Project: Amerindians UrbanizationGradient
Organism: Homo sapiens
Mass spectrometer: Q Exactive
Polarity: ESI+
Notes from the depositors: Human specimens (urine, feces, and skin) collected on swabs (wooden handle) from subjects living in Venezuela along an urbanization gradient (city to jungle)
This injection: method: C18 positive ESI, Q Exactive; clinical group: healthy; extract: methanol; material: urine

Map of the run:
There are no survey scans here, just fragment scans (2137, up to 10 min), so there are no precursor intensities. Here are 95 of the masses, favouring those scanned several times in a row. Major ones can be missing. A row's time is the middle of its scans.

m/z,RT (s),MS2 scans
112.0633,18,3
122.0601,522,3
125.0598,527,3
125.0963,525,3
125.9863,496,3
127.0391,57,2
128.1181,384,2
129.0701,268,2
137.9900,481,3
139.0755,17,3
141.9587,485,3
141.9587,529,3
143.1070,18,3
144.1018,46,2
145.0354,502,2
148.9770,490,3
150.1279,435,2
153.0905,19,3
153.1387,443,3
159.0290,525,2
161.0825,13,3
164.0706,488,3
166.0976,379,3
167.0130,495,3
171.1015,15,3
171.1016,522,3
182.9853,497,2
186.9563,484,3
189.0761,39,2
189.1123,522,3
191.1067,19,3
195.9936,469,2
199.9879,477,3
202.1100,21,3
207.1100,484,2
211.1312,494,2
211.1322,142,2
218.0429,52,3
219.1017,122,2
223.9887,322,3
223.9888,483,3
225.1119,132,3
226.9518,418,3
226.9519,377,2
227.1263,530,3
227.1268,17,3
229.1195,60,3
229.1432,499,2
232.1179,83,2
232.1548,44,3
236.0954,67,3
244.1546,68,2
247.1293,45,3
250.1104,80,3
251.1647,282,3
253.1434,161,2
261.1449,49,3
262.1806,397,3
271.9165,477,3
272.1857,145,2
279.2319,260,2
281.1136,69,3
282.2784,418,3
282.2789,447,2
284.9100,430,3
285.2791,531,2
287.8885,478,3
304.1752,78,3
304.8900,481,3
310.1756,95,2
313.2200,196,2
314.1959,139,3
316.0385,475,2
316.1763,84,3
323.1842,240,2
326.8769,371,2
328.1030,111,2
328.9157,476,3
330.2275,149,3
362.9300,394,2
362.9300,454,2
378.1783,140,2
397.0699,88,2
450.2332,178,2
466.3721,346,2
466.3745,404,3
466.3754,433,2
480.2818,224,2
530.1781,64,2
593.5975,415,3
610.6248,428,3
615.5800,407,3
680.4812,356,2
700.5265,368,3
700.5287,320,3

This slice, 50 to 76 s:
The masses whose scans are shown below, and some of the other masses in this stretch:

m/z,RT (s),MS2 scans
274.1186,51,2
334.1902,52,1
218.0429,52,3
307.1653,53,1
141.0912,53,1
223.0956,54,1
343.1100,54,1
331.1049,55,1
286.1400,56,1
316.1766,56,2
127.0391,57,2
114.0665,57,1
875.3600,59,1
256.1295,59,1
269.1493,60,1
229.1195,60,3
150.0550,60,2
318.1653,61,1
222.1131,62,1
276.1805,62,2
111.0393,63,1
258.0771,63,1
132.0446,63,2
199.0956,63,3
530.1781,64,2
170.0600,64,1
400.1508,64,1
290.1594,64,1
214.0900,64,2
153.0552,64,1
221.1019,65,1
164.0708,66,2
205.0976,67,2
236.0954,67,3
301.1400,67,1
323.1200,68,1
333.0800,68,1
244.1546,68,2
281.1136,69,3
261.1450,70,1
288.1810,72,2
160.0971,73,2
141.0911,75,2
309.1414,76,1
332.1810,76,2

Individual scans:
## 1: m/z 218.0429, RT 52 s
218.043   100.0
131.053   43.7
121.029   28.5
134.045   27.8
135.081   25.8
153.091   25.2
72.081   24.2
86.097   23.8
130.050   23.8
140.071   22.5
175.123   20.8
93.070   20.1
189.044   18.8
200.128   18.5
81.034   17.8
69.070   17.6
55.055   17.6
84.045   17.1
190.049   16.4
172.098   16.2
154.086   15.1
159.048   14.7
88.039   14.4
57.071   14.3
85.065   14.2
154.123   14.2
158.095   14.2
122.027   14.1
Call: Precursor loses CO to 190.049. Tentative composition C9H9NNaO4+. This ion alone may not settle the call. Much of the strong signal is not assigned to this ion.

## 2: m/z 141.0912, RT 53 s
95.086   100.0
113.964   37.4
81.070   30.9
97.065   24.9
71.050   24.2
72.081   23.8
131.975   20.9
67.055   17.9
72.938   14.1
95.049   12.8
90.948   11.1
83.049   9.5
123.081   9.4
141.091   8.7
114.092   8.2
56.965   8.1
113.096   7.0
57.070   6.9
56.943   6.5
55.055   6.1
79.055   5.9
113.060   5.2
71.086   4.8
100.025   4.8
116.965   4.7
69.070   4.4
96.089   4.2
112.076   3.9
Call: Precursor loses CH2O2 to 95.086, C2H6O to 95.049, C2H4O2 to 81.070. Peaks explained: 97.065 C6H9O+, 95.086 C7H11+, 81.070 C6H9+. Likely formula C8H12O2 ([M+H]+, ion C8H13O2+). Estimated probability 0.73.

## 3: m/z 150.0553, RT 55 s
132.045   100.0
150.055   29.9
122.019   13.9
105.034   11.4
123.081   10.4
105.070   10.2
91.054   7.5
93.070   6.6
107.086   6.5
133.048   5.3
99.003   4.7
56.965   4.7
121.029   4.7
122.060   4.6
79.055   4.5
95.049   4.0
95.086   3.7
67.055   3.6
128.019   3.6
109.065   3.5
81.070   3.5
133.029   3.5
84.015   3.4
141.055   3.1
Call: Precursor loses H2O to 132.045, CH3NO to 105.034. Assigned product ions: 132.045 C8H6NO+, 105.034 C7H5O+, 91.054 C7H7+. Likely formula C8H7NO2 ([M+H]+, ion C8H8NO2+). Estimated probability 0.84.

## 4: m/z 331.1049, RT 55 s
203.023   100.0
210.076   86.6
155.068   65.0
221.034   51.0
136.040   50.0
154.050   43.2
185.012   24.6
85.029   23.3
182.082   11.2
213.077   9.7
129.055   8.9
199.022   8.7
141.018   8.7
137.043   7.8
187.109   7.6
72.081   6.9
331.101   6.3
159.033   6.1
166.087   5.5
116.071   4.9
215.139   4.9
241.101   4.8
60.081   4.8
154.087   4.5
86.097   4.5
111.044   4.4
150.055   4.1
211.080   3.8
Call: Fragments with one fitting formula: 166.087 C9H12NO2+, 154.050 C7H8NO3+, 129.055 C6H9O3+, 85.029 C4H5O2+, 72.081 C4H10N+.

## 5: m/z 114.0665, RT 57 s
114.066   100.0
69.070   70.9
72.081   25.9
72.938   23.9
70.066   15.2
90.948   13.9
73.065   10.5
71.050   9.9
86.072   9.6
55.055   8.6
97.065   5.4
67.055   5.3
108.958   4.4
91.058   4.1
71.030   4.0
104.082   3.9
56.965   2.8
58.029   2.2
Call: Precursor loses CO to 86.072. Tentative composition C4H8N3O+. This spectrum alone may not be enough to confirm it.

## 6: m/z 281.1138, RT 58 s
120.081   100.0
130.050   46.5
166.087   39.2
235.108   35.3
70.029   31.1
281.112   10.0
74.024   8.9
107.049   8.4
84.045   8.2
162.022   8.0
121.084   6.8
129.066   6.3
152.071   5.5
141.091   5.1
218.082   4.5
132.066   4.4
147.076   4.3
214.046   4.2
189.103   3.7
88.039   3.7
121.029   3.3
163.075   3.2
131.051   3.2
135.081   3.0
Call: Precursor loses CH2O2 to 235.108. Assigned ions: 235.108 C12H15N2O3+, 166.087 C9H12NO2+, 130.050 C5H8NO3+, 120.081 C8H10N+. [M+H]+ of C13H16N2O5; best candidate, uncertain: beta-aspartyl-phenylalanine, NC(CC(=O)NC(Cc1ccccc1)C(=O)O)C(=O)O. Estimated probability 0.58.
Candidates for C13H16N2O5 [M+H]+, with the chance of each: beta-aspartyl-phenylalanine, NC(CC(=O)NC(Cc1ccccc1)C(=O)O)C(=O)O 0.58; Asp-Phe, NC(CC(=O)O)C(=O)NC(Cc1ccccc1)C(=O)O 0.05; none of these 0.37

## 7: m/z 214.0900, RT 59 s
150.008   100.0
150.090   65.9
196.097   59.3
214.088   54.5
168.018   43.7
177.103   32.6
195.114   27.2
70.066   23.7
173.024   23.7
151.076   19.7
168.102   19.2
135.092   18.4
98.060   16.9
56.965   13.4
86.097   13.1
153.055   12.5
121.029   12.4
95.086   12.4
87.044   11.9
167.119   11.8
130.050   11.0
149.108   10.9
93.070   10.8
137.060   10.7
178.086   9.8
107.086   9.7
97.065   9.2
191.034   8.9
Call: Fragments with one fitting formula: 135.092 C8H11N2+, 98.060 C5H8NO+, 95.086 C7H11+, 86.097 C5H12N+, 70.066 C4H8N+.

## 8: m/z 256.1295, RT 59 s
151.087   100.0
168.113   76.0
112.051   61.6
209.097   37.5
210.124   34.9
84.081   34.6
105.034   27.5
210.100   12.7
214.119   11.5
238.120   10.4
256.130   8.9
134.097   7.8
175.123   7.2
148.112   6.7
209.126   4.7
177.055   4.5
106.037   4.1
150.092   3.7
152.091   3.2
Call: Likely formula C11H17N3O4 ([M+H]+, ion C11H18N3O4+). Estimated probability 0.80.
Candidates for C11H17N3O4 [M+H]+, with the chance of each: CC(=O)NC(CCCCNC(=O)CC#N)C(=O)O (in silico) 0.21; none of these 0.79

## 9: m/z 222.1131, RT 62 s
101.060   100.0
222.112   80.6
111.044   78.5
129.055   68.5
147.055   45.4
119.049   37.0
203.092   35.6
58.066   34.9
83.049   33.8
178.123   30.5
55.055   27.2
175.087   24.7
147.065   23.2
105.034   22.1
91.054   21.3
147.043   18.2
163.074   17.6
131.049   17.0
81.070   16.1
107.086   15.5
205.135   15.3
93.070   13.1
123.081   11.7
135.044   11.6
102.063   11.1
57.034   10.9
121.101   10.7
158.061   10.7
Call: Precursor loses CO2 to 178.123, C3H9NO2 to 131.049, C5H7NO3 to 93.070. Fragment formulas: 129.055 C6H9O3+, 111.044 C6H7O2+, 101.060 C5H9O2+. Tentative composition C12H16NO3+. Estimated probability 0.82.

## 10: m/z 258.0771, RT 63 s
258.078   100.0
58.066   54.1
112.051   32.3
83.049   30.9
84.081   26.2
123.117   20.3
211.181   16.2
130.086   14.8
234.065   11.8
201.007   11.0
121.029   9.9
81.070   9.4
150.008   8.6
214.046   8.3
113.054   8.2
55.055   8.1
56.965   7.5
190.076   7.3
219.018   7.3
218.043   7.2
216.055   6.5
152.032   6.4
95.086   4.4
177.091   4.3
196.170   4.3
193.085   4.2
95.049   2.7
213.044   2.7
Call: Likely formula C9H17NO4S ([M+Na]+, ion C9H17NNaO4S+). This ion alone may not settle the call. Estimated probability 0.79.

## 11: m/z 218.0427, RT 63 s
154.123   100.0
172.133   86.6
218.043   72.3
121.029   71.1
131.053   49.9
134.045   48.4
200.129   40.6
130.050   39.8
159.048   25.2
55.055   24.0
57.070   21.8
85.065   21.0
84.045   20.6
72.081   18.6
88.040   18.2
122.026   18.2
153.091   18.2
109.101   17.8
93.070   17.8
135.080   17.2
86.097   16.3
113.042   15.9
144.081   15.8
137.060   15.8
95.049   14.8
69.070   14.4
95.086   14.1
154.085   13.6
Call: Tentative composition C9H9NNaO4+. This ion alone may not settle the call. Much of the strong signal is not assigned to this ion.

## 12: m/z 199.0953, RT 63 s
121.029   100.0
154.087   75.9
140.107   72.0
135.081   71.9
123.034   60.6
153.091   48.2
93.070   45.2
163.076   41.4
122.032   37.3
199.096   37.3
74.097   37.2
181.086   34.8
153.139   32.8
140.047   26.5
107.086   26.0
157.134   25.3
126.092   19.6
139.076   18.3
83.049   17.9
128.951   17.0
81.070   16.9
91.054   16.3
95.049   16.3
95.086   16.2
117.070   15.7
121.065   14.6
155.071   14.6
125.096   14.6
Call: Precursor loses H2O to 181.086. Assigned product ions: 153.091 C9H13O2+, 135.081 C9H11O+, 121.029 C7H5O2+, 93.070 C7H9+. Tentative composition C10H15O4+. Estimated probability 0.73.

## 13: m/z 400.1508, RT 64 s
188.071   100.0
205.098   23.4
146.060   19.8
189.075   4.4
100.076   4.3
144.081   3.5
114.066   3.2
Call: Tentative formulas, best first: C20H22N3O6+ 0.83. If right, neutral C20H21N3O6, [M+H]+. Assuming C20H22N3O6+: peaks explained: 205.098 C11H13N2O2+, 188.071 C11H10NO2+, 146.060 C9H8NO+.

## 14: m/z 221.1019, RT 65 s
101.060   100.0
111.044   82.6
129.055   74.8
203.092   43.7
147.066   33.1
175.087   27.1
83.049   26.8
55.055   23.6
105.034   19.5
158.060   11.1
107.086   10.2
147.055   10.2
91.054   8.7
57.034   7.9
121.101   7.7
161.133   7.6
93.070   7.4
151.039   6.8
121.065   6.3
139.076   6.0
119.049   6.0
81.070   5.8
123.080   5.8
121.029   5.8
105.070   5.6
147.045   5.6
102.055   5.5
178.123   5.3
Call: Peaks explained: 203.092 C9H15O5+, 147.066 C6H11O4+, 129.055 C6H9O3+, 111.044 C6H7O2+, 101.060 C5H9O2+, 83.049 C5H7O+. Ion formula C9H17O6+; adduct and structure open. Estimated probability 1.00.

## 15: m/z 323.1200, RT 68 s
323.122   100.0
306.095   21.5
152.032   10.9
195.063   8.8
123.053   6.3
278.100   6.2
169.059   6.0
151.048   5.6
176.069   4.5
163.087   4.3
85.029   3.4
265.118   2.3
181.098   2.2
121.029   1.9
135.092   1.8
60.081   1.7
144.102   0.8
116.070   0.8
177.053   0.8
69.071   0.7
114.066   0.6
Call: Likely formula C13H20N2O6 ([M+Na]+, ion C13H20N2NaO6+). Estimated probability 0.96.

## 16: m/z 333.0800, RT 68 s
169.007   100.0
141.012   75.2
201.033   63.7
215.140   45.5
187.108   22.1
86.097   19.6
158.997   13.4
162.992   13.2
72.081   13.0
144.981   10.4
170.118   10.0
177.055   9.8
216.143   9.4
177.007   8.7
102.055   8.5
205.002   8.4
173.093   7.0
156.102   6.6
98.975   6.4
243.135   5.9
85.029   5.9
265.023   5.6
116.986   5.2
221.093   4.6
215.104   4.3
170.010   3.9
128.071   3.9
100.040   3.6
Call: Fragments with one fitting formula: 102.055 C4H8NO2+, 86.097 C5H12N+, 85.029 C4H5O2+, 72.081 C4H10N+.

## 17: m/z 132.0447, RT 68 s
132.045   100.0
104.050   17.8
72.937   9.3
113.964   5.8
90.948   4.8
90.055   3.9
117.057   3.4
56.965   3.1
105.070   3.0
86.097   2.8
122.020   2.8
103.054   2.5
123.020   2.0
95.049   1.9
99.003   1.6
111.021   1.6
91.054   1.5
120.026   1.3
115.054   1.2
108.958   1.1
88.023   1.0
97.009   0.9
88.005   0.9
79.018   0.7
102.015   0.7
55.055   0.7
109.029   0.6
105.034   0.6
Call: Precursor loses CO to 104.050. Ion formula C8H6NO+; adduct and structure open. This ion alone may not settle the call.

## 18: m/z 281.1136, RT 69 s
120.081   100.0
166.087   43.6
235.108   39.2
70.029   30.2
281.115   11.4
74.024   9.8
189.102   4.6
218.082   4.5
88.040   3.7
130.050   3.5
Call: Precursor loses CH2O2 to 235.108. Fragment formulas: 166.087 C9H12NO2+, 120.081 C8H10N+. [M+H]+ of C13H16N2O5; best candidate, uncertain: beta-aspartyl-phenylalanine, NC(CC(=O)NC(Cc1ccccc1)C(=O)O)C(=O)O. Estimated probability 0.62.
Candidates for C13H16N2O5 [M+H]+, with the chance of each: beta-aspartyl-phenylalanine, NC(CC(=O)NC(Cc1ccccc1)C(=O)O)C(=O)O 0.62; Asp-Phe, NC(CC(=O)O)C(=O)NC(Cc1ccccc1)C(=O)O 0.05; none of these 0.33

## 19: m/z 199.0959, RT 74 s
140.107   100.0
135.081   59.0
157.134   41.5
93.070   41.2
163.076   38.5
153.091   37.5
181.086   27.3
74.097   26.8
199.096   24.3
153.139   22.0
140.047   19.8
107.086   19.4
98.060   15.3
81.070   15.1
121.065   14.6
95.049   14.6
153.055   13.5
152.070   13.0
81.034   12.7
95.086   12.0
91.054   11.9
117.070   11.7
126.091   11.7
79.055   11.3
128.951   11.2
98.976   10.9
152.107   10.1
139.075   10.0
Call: Precursor loses H2O to 181.086, 2 H2O to 163.076, CH2O2 to 153.091, CH2O2 + H2O to 135.081. Tentative composition C10H15O4+. Estimated probability 0.73.

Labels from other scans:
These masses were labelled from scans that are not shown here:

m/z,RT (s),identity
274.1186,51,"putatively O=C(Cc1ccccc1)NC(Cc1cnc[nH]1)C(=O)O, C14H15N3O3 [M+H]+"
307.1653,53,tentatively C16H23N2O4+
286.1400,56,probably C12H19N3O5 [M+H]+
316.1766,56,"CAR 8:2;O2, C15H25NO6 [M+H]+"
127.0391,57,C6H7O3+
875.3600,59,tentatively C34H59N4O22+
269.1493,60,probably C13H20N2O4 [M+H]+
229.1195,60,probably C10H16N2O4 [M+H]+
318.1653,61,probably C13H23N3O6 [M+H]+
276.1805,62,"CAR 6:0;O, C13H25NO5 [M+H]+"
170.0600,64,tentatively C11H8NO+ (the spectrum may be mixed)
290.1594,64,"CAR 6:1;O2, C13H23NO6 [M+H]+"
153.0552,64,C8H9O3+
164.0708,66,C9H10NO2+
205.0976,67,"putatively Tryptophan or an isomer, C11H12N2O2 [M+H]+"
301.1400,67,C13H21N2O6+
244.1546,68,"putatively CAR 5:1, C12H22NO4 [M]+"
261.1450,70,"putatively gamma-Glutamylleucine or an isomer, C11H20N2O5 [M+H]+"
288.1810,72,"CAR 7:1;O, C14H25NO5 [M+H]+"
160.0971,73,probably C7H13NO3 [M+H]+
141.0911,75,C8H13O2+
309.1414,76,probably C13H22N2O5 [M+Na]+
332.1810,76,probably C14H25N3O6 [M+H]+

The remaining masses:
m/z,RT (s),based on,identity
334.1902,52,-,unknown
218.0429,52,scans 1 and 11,tentatively C9H9NNaO4+ (the spectrum may be mixed)
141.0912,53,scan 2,probably C8H12O2 [M+H]+
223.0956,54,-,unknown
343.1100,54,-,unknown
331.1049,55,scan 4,unknown
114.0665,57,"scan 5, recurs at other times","tentatively C4H8N3O+ (perhaps background, or a peak's tail)"
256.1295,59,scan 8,probably C11H17N3O4 [M+H]+
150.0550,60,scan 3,probably C8H7NO2 [M+H]+
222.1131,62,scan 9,tentatively C12H16NO3+
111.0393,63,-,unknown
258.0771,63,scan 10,probably C9H17NO4S [M+Na]+
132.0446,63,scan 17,probably C8H6NO+
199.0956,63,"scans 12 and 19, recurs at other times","tentatively C10H15O4+ (perhaps background, or a peak's tail)"
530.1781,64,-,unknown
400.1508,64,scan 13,unknown
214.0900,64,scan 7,unknown
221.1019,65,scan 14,C9H17O6+
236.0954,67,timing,probably [M+H]+ of the molecule that gives 258.0771 (C9H17NO4S)
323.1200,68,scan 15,probably C13H20N2O6 [M+Na]+
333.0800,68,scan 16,unknown
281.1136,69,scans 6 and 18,"tentatively beta-aspartyl-phenylalanine, C13H16N2O5 [M+H]+"

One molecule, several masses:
- At 63 s, 2 masses probably come from one molecule, C9H17NO4S: 258.0771 [M+Na]+ and 236.0954 [M+H]+.